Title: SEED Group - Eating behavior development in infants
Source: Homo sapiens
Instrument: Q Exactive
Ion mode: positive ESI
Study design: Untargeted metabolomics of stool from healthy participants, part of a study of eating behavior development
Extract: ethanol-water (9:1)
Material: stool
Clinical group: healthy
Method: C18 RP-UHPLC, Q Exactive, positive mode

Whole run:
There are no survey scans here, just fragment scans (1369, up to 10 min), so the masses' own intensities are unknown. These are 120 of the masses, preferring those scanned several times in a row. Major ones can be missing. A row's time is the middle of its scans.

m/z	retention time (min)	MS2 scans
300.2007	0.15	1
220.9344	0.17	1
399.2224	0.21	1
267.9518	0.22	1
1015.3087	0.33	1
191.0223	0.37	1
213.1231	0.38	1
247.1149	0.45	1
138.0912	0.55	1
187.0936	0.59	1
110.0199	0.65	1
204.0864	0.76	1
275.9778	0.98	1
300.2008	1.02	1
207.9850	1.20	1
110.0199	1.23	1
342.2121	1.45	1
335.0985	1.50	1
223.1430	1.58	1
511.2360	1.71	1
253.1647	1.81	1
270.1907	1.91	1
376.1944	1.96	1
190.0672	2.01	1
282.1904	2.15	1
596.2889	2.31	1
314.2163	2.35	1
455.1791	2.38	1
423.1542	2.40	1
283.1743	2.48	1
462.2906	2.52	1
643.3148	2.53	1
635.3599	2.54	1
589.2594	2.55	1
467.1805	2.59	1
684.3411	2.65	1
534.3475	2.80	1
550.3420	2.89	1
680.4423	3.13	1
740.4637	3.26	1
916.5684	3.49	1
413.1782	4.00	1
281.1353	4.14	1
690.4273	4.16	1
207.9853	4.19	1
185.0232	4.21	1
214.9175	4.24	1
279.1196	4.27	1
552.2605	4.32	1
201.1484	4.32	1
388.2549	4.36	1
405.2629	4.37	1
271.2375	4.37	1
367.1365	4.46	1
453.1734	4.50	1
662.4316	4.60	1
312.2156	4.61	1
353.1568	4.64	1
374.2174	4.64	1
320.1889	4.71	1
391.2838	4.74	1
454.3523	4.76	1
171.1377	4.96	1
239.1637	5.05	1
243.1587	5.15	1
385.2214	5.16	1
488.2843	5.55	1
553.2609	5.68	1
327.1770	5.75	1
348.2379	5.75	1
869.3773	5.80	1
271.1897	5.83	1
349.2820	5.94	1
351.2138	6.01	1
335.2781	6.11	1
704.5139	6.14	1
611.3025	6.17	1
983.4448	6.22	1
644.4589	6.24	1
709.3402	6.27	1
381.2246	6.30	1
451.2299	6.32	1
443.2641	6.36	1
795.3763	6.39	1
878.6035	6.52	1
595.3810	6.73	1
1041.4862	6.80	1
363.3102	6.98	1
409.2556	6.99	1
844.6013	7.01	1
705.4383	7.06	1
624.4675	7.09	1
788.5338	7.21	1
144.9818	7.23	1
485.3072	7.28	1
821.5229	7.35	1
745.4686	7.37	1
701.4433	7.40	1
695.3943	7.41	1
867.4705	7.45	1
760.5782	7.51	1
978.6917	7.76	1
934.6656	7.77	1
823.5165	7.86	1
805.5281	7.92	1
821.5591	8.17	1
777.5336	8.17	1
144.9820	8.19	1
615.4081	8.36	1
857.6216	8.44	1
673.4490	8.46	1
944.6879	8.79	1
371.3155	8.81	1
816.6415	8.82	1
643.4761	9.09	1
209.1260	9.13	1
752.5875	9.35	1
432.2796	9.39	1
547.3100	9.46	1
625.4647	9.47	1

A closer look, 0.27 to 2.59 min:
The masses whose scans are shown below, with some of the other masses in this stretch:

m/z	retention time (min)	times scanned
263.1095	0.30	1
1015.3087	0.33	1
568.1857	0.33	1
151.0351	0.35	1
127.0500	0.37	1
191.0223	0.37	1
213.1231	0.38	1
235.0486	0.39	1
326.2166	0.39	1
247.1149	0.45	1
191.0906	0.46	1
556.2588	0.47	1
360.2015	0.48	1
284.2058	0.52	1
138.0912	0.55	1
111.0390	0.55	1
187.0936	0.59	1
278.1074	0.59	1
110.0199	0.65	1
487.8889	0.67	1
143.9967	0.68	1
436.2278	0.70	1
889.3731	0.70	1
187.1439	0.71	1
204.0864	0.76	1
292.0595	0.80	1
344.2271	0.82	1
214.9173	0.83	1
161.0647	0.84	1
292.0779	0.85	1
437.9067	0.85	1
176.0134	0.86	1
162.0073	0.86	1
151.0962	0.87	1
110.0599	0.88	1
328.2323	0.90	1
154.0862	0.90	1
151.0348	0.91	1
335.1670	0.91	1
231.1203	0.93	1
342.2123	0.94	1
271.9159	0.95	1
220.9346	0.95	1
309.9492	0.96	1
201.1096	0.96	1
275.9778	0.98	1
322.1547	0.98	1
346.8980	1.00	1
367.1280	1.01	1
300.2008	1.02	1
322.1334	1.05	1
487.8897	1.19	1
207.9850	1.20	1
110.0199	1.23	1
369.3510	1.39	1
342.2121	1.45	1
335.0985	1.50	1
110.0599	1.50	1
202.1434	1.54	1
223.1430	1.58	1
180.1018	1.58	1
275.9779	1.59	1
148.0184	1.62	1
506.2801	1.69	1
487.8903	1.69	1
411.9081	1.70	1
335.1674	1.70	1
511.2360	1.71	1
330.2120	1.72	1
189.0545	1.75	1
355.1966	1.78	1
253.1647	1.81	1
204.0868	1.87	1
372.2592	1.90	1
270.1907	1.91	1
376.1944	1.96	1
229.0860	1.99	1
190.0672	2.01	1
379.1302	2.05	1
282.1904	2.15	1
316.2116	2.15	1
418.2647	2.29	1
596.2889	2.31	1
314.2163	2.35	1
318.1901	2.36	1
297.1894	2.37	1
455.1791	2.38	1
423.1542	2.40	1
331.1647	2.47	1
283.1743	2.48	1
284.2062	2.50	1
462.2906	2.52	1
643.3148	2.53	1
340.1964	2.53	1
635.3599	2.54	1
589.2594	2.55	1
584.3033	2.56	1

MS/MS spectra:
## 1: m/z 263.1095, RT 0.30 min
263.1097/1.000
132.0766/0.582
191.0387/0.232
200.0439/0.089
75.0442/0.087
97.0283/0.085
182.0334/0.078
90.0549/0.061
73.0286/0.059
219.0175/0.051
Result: By mass alone: 97.0283 C5H5O2+, 90.0549 C3H8NO2+, 75.0442 C3H7O2+, 73.0286 C3H5O2+.

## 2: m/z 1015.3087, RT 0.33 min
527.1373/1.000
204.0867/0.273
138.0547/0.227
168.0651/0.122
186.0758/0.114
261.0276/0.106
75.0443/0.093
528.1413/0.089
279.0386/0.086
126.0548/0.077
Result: By mass alone: 168.0651 C8H10NO3+, 138.0547 C7H8NO2+, 126.0548 C6H8NO2+, 75.0443 C3H7O2+.

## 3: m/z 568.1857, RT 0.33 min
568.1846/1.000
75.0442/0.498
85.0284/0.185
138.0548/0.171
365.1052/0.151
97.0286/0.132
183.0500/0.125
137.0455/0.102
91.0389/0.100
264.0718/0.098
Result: Ion formula probably C20H35NNaO16+. This scan alone may not settle the call. Confidence 0.86.
Possible structures for C20H35NO16 [M+Na]+ (probability):
  0.11 Glycan Lacto-N-triaose, CC(=O)NC1C(OC2C(O)C(CO)OC(OC3C(CO)OC(O)C(O)C3O)C2O)OC(CO)C(O)C1O
  0.09 beta-GlcpNAc-(1->4)-Galp-(1->4)-Glcp, CC(=O)NC1C(OC2C(CO)OC(OC3C(CO)OC(O)C(O)C3O)C(O)C2O)OC(CO)C(O)C1O
  0.05 beta-GlcpNAc-(1->4)-Galp-(1->3)-Galp, CC(=O)NC1C(OC2C(CO)OC(OC3C(O)C(O)OC(CO)C3O)C(O)C2O)OC(CO)C(O)C1O
  0.03 CC(=O)NC1C(OC2C(O)C(CO)OC(OC3C(O)OC(CO)C(O)C3O)C2O)OC(CO)C(O)C1O
  0.03 alpha-GlcpNAc-(1->3)-[alpha-Glcp-(1->2)]-Galp, CC(=O)NC1C(OC2C(O)C(CO)OC(O)C2OC2OC(CO)C(O)C(O)C2O)OC(CO)C(O)C1O
  0.69 something else
Annotated peaks:
  75.0442 C3H7O2+
  85.0284 C4H5O2+
  91.0389 C3H7O3+
  97.0286 C5H5O2+
  138.0548 C7H8NO2+
  183.0500 C5H11O7+
  264.0718 C9H14NO8+
  365.1052 C12H22NaO11+
  568.1846 C20H35NNaO16+ (precursor)

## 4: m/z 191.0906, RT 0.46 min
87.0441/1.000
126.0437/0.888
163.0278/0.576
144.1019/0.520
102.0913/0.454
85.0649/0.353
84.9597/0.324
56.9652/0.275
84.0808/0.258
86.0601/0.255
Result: By mass alone: 87.0441 C4H7O2+, 86.0601 C4H8NO+, 85.0649 C5H9O+, 84.0808 C5H10N+.

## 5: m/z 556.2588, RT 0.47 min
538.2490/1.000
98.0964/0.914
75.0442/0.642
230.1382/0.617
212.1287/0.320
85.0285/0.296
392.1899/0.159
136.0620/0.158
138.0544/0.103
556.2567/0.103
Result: Ion formula probably C23H42NO14+. Confidence 0.66.
Possible structures for C23H41NO14 [M+H]+ (probability):
  0.14 CC(=O)NC1C(C(C)C)OC(CO)C(OC2OC(CO)C(O)C(O)C2O)C1OC1OC(C)C(O)C(O)C1O
  0.86 something else
Annotated peaks:
  75.0442 C3H7O2+
  85.0285 C4H5O2+
  98.0964 C6H12N+
  138.0544 C7H8NO2+
  212.1287 C11H18NO3+
  230.1382 C11H20NO4+
  538.2490 C23H40NO13+ (H2O lost)
  556.2567 C23H42NO14+ (precursor)

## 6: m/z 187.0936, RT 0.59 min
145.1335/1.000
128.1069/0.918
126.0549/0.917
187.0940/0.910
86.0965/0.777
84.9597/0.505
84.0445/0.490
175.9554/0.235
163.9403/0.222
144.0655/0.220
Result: By mass alone: 144.0655 C6H10NO3+, 126.0549 C6H8NO2+.

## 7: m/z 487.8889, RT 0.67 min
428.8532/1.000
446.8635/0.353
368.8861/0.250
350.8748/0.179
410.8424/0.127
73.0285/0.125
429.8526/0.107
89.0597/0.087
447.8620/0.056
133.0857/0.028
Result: Reads as inorganic or metal-containing ion. Confidence 0.80.

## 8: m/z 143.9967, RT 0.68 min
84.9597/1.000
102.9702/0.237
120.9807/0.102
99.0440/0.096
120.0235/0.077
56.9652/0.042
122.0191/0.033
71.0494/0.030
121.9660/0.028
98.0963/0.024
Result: Reads as inorganic or metal-containing ion. This scan alone may not settle the call. Confidence 0.78.

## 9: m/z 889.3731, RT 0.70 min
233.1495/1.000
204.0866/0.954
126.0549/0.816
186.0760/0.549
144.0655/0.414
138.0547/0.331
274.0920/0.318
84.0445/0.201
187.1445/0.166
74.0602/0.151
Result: Ion formula probably C35H61N4O22+. Confidence 0.71.
Annotated peaks:
  74.0602 C3H8NO+
  84.0445 C4H6NO+
  126.0549 C6H8NO2+
  138.0547 C7H8NO2+
  144.0655 C6H10NO3+
  186.0760 C8H12NO4+
  187.1445 C9H19N2O2+
  204.0866 C8H14NO5+
  233.1495 C10H21N2O4+
  274.0920 C11H16NO7+

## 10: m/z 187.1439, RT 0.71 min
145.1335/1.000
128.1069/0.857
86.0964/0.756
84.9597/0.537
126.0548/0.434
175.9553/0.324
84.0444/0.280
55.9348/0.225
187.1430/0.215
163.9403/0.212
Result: Composition C9H19N2O2+; not identified further. This scan alone may not settle the call.

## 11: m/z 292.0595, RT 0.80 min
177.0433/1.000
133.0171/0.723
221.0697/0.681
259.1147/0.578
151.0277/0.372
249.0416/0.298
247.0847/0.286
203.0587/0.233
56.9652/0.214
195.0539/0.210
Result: Likely calcium adduct ion: CaC11H14N3O4+. Confidence 0.57.

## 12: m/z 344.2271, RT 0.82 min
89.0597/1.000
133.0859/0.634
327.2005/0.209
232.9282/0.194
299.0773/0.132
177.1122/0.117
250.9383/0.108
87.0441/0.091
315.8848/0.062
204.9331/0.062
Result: Best structure, with high confidence: heptaethylene glycol, OCCOCCOCCOCCOCCOCCOCCO (C14H30O8, [M+NH4]+). This scan alone may not settle the call. Confidence 0.93.
Possible structures for C14H30O8 [M+NH4]+ (probability):
  0.93 heptaethylene glycol, OCCOCCOCCOCCOCCOCCOCCO
  0.07 something else
Annotated peaks:
  87.0441 C4H7O2+
  89.0597 C4H9O2+ (*CCOCCO)
  177.1122 C8H17O4+ (*CCOCCOCCOCCO)
  327.2005 C14H31O8+ (NH3 lost)

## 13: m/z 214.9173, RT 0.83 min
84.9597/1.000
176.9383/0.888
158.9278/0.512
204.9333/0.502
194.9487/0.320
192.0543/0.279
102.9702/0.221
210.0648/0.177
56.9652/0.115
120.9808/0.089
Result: Reads as inorganic or metal-containing ion. Confidence 0.80.

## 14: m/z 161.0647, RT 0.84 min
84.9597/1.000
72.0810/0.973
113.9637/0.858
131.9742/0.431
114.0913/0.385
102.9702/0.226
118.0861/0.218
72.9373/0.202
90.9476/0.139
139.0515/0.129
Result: Not annotated.

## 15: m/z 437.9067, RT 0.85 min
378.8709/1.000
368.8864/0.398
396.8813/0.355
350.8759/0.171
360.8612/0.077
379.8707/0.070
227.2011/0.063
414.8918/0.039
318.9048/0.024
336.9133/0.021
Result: Reads as inorganic or metal-containing ion. Confidence 0.80.

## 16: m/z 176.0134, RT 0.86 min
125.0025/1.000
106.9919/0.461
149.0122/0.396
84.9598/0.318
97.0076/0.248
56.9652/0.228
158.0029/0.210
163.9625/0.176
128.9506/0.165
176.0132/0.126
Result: Likely calcium adduct ion: CaC6H6N3O+. Confidence 0.83.

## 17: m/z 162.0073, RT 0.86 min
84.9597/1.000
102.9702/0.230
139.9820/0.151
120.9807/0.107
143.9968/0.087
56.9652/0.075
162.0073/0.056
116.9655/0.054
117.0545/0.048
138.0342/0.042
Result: Reads as metal adduct ion. Confidence 0.64.

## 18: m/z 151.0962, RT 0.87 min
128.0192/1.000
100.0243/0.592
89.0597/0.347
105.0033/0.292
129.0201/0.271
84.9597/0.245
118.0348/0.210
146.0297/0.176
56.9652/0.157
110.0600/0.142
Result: Ion C6H15O4+, likely [M+H]+ of C6H14O4; structure open. Some main peaks are unassigned, so the spectrum may be mixed.

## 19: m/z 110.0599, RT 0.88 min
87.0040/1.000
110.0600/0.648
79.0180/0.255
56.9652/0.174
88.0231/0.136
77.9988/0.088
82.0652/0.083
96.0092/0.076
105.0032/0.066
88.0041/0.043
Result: Ion formula probably C6H8NO+. This scan alone may not settle the call. Some main peaks are unassigned, so the spectrum may be mixed.

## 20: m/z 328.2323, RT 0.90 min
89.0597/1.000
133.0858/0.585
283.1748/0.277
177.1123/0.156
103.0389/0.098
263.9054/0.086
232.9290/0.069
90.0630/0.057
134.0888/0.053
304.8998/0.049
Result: Ion C14H34NO7+, likely [M+NH4]+ of C14H30O7; structure open. Confidence 0.87.
Possible structures for C14H30O7 [M+NH4]+ (probability):
  0.54 CCOCCOCCOCCOCCOCCOCCO
  0.46 something else
Annotated peaks:
  89.0597 C4H9O2+
  103.0389 C4H7O3+
  177.1123 C8H17O4+
  283.1748 C12H27O7+ (C2H7N lost)

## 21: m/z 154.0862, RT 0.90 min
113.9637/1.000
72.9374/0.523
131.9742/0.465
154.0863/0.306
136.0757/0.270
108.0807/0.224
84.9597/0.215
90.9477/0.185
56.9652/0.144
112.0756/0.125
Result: Composition C8H12NO2+; not identified further. This scan alone may not settle the call. Some main peaks are unassigned, so the spectrum may be mixed.

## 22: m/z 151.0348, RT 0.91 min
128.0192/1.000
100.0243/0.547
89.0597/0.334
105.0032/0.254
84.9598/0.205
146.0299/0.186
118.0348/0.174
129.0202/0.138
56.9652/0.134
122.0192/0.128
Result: Likely magnesium adduct ion: MgC5H7N2O2+. This scan alone may not settle the call. Confidence 0.77.

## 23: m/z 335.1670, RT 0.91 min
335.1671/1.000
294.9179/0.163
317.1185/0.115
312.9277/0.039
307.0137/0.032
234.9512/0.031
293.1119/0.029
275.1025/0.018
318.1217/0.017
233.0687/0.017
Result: Ion formula probably C13H28NaO8+. This ion alone may not settle the call.

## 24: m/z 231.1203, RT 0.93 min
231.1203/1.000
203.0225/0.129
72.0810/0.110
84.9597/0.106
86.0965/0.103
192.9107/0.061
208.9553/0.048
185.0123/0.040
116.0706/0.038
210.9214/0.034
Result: By mass alone: 86.0965 C5H12N+, 72.0810 C4H10N+.

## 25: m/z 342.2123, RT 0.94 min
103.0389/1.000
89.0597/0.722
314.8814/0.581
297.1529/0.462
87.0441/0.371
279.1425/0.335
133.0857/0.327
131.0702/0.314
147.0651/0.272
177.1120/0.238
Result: Tentatively CCOC(=O)COCCOCCOCCOCCOCCO or a related isomer (C14H28O8, [M+NH4]+). Confidence 0.50.
Possible structures for C14H28O8 [M+NH4]+ (probability):
  0.42 CCOC(=O)COCCOCCOCCOCCOCCO
  0.58 something else
Annotated peaks:
  87.0441 C4H7O2+
  89.0597 C4H9O2+
  103.0389 C4H7O3+
  131.0702 C6H11O3+
  147.0651 C6H11O4+
  177.1120 C8H17O4+

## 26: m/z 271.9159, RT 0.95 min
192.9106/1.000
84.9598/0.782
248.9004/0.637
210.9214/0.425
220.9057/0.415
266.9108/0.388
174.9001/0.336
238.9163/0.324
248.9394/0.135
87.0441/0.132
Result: Reads as inorganic or metal-containing ion. Confidence 0.80.

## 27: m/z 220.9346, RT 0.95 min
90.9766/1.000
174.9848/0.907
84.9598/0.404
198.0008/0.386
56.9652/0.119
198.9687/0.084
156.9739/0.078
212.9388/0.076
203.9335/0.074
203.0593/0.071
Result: Reads as inorganic or metal-containing ion. Confidence 0.80.

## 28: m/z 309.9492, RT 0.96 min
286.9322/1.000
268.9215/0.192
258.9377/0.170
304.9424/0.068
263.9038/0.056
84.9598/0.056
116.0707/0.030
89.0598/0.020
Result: Reads as inorganic or metal-containing ion. Confidence 0.80.

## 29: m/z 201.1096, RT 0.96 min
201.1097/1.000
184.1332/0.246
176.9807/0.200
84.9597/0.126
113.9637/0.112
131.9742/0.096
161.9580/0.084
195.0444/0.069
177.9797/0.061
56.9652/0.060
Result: No annotation.

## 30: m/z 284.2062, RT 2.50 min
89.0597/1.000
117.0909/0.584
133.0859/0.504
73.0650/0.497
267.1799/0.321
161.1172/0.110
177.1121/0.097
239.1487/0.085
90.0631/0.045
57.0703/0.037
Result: Tentatively 3,6,9,12,15-Pentaoxaheptadecan-1-ol, CCOCCOCCOCCOCCOCCO (C12H26O6, [M+NH4]+). Confidence 0.62.
Possible structures for C12H26O6 [M+NH4]+ (probability):
  0.62 3,6,9,12,15-Pentaoxaheptadecan-1-ol, CCOCCOCCOCCOCCOCCO
  0.38 something else
Annotated peaks:
  73.0650 C4H9O+
  89.0597 C4H9O2+
  117.0909 C6H13O2+
  239.1487 C10H23O6+ (C2H7N lost)
  267.1799 C12H27O6+ (NH3 lost)

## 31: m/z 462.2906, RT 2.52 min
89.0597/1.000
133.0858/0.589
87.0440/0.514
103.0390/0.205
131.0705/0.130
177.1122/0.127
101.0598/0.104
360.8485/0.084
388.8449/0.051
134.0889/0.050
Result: Ion C19H44NO11+, likely [M+NH4]+ of C19H40O11; structure open. Confidence 0.95.
Possible structures for C19H40O11 [M+NH4]+ (probability):
  0.08 OCCOCCOCCOCCOCCOCCOCCOCCOCC(O)CO (in silico)
  0.03 OCCOCCOCCOCCOCCOCCOCCOCCOCCOCO
  0.89 something else
Annotated peaks:
  87.0440 C4H7O2+
  89.0597 C4H9O2+
  101.0598 C5H9O2+
  103.0390 C4H7O3+
  131.0705 C6H11O3+
  177.1122 C8H17O4+

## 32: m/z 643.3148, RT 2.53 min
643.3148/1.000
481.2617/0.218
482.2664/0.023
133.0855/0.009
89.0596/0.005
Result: Ion formula probably C26H52NaO16+. This scan alone may not settle the call. Confidence 0.69.
Annotated peaks:
  481.2617 C20H42NaO11+
  643.3148 C26H52NaO16+ (precursor)

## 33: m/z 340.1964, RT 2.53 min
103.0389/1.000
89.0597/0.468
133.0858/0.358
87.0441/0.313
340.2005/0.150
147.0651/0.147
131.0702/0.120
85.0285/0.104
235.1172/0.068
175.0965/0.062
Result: Tentatively 1,4,7,10,13,16,19-heptaoxacyclohenicosan-2-one, O=C1COCCOCCOCCOCCOCCOCCO1 (C14H26O8, [M+NH4]+). Confidence 0.64.
Possible structures for C14H26O8 [M+NH4]+ (probability):
  0.64 1,4,7,10,13,16,19-heptaoxacyclohenicosan-2-one, O=C1COCCOCCOCCOCCOCCOCCO1
  0.36 something else
Annotated peaks:
  85.0285 C4H5O2+
  87.0441 C4H7O2+
  89.0597 C4H9O2+
  103.0389 C4H7O3+
  131.0702 C6H11O3+
  147.0651 C6H11O4+
  175.0965 C8H15O4+
  235.1172 C10H19O6+
  340.2005 C14H30NO8+ (precursor)

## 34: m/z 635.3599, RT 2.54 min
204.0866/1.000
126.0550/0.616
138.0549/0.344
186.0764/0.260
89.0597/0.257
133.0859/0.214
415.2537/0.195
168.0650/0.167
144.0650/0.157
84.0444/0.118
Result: Ion C26H55N2O15+, likely [M+NH4]+ of C26H51NO15; structure open. Confidence 0.89.
Possible structures for C26H51NO15 [M+NH4]+ (probability):
  0.17 CC(=O)NC1C(OCCOCCOCCOCCOCCOCCOCCOCCOCCO)OC(CO)C(O)C1O (in silico)
  0.83 something else
Annotated peaks:
  84.0444 C4H6NO+
  89.0597 C4H9O2+
  126.0550 C6H8NO2+
  138.0549 C7H8NO2+
  144.0650 C6H10NO3+
  168.0650 C8H10NO3+
  186.0764 C8H12NO4+
  204.0866 C8H14NO5+
  415.2537 C18H39O10+

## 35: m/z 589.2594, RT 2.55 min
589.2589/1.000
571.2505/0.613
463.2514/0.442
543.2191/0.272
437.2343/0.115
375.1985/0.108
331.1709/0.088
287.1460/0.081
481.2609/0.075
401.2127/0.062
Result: Precursor loses H2O to 571.2505, C2H6O to 543.2191.

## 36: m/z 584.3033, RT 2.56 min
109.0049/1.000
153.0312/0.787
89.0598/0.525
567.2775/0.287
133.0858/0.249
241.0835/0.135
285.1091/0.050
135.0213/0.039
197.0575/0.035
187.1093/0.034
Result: Precursor loses NH3 to 567.2775. Tentative formulas, best first: C27H47NNaO11+, score 0.69. If right, neutral C27H47NO11, [M+Na]+. Assuming C27H47NNaO11+: assigned ions: 567.2775 C27H44NaO11+, 89.0598 C4H9O2+.

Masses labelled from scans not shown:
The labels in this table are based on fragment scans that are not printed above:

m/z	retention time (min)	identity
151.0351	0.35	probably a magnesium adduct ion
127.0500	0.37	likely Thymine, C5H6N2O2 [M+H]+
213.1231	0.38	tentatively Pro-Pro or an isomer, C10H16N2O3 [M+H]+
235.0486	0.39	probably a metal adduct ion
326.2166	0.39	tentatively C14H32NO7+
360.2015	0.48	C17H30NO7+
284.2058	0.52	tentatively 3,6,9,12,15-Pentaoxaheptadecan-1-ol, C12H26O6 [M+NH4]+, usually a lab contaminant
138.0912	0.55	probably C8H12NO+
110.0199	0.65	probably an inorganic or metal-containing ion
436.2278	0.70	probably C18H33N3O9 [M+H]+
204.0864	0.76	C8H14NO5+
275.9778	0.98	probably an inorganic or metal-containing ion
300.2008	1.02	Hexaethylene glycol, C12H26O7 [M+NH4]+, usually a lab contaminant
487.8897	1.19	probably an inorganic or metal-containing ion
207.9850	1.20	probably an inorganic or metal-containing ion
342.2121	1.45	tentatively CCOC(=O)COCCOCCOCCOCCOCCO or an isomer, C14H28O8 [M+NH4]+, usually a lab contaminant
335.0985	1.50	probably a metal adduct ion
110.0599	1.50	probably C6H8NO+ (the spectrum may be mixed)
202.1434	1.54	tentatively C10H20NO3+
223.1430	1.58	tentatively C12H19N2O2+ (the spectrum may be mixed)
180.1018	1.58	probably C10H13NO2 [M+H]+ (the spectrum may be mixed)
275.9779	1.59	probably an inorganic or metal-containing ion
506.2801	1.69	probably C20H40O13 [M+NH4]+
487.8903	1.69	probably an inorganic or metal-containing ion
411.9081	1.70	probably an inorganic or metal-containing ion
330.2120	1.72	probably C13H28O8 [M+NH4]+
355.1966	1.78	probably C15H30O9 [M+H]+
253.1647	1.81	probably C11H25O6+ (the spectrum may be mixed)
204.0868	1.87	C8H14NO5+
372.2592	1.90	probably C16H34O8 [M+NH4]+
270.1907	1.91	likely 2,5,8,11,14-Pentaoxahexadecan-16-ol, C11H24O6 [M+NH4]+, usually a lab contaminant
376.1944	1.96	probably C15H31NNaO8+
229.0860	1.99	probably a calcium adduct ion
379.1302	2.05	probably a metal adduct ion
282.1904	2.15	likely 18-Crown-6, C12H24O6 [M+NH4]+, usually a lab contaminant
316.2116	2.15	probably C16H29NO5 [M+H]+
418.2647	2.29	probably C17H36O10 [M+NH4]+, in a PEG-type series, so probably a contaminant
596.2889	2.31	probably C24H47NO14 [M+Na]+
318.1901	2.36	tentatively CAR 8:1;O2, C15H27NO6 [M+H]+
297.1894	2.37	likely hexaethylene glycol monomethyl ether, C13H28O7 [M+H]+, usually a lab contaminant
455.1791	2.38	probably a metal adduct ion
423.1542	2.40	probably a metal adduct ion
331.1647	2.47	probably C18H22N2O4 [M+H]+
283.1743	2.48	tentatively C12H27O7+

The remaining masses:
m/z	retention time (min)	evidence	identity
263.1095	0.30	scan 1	no label
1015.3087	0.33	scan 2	no label
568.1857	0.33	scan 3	tentatively C20H35NNaO16+
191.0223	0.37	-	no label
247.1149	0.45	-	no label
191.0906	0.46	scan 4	no label
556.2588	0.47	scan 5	tentatively C23H42NO14+
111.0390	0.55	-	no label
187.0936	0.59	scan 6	no label
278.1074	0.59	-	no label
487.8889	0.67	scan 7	probably an inorganic or metal-containing ion
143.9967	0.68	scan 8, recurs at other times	probably an inorganic or metal-containing ion (perhaps background, or a peak's tail)
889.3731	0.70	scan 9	tentatively C35H61N4O22+
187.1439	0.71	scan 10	probably C9H19N2O2+
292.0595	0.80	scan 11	probably a calcium adduct ion
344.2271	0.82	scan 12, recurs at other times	likely heptaethylene glycol, C14H30O8 [M+NH4]+, usually a lab contaminant (perhaps background, or a peak's tail)
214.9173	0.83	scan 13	probably an inorganic or metal-containing ion
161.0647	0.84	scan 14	no label
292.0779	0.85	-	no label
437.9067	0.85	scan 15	probably an inorganic or metal-containing ion
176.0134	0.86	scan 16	probably a calcium adduct ion
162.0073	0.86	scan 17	probably a metal adduct ion
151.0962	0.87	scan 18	probably C6H14O4 [M+H]+ (the spectrum may be mixed)
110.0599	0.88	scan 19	tentatively C6H8NO+ (the spectrum may be mixed)
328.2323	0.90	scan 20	probably C14H30O7 [M+NH4]+
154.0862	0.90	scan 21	probably C8H12NO2+ (the spectrum may be mixed)
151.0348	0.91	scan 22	probably a magnesium adduct ion
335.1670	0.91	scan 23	tentatively C13H28NaO8+
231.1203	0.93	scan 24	no label
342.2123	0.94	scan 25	tentatively CCOC(=O)COCCOCCOCCOCCOCCO or an isomer, C14H28O8 [M+NH4]+, usually a lab contaminant
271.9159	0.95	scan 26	probably an inorganic or metal-containing ion
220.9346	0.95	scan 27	probably an inorganic or metal-containing ion
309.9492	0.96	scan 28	probably an inorganic or metal-containing ion
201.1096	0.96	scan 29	no label
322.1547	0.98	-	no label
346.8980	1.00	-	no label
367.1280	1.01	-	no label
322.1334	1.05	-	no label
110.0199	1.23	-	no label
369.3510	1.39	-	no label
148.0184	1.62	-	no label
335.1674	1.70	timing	probably [M+Na]+ of the molecule that gives 330.2120 (C13H28O8)
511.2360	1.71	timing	probably [M+Na]+ of the molecule that gives 506.2801 (C20H40O13)
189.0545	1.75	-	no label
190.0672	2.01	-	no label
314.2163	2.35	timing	probably [M+NH4]+ of the molecule that gives 297.1894 (likely hexaethylene glycol monomethyl ether), usually a lab contaminant
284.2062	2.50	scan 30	tentatively 3,6,9,12,15-Pentaoxaheptadecan-1-ol, C12H26O6 [M+NH4]+, usually a lab contaminant
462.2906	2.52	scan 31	probably C19H40O11 [M+NH4]+, in a PEG-type series, so probably a contaminant
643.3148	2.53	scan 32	tentatively C26H52NaO16+
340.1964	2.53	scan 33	tentatively 1,4,7,10,13,16,19-heptaoxacyclohenicosan-2-one, C14H26O8 [M+NH4]+, usually a lab contaminant
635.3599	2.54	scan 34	probably C26H51NO15 [M+NH4]+
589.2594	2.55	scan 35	no label
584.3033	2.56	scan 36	no label

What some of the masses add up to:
- At 1.69 min, 2 masses probably come from one molecule, C20H40O13: 506.2801 [M+NH4]+ and 511.2360 [M+Na]+.
- At 1.72 min, 2 masses probably come from one molecule, C13H28O8: 330.2120 [M+NH4]+ and 335.1674 [M+Na]+.
- At 2.37 min, 2 masses probably come from one molecule, likely hexaethylene glycol monomethyl ether (C13H28O7), usually a lab contaminant: 297.1894 [M+H]+ and 314.2163 [M+NH4]+.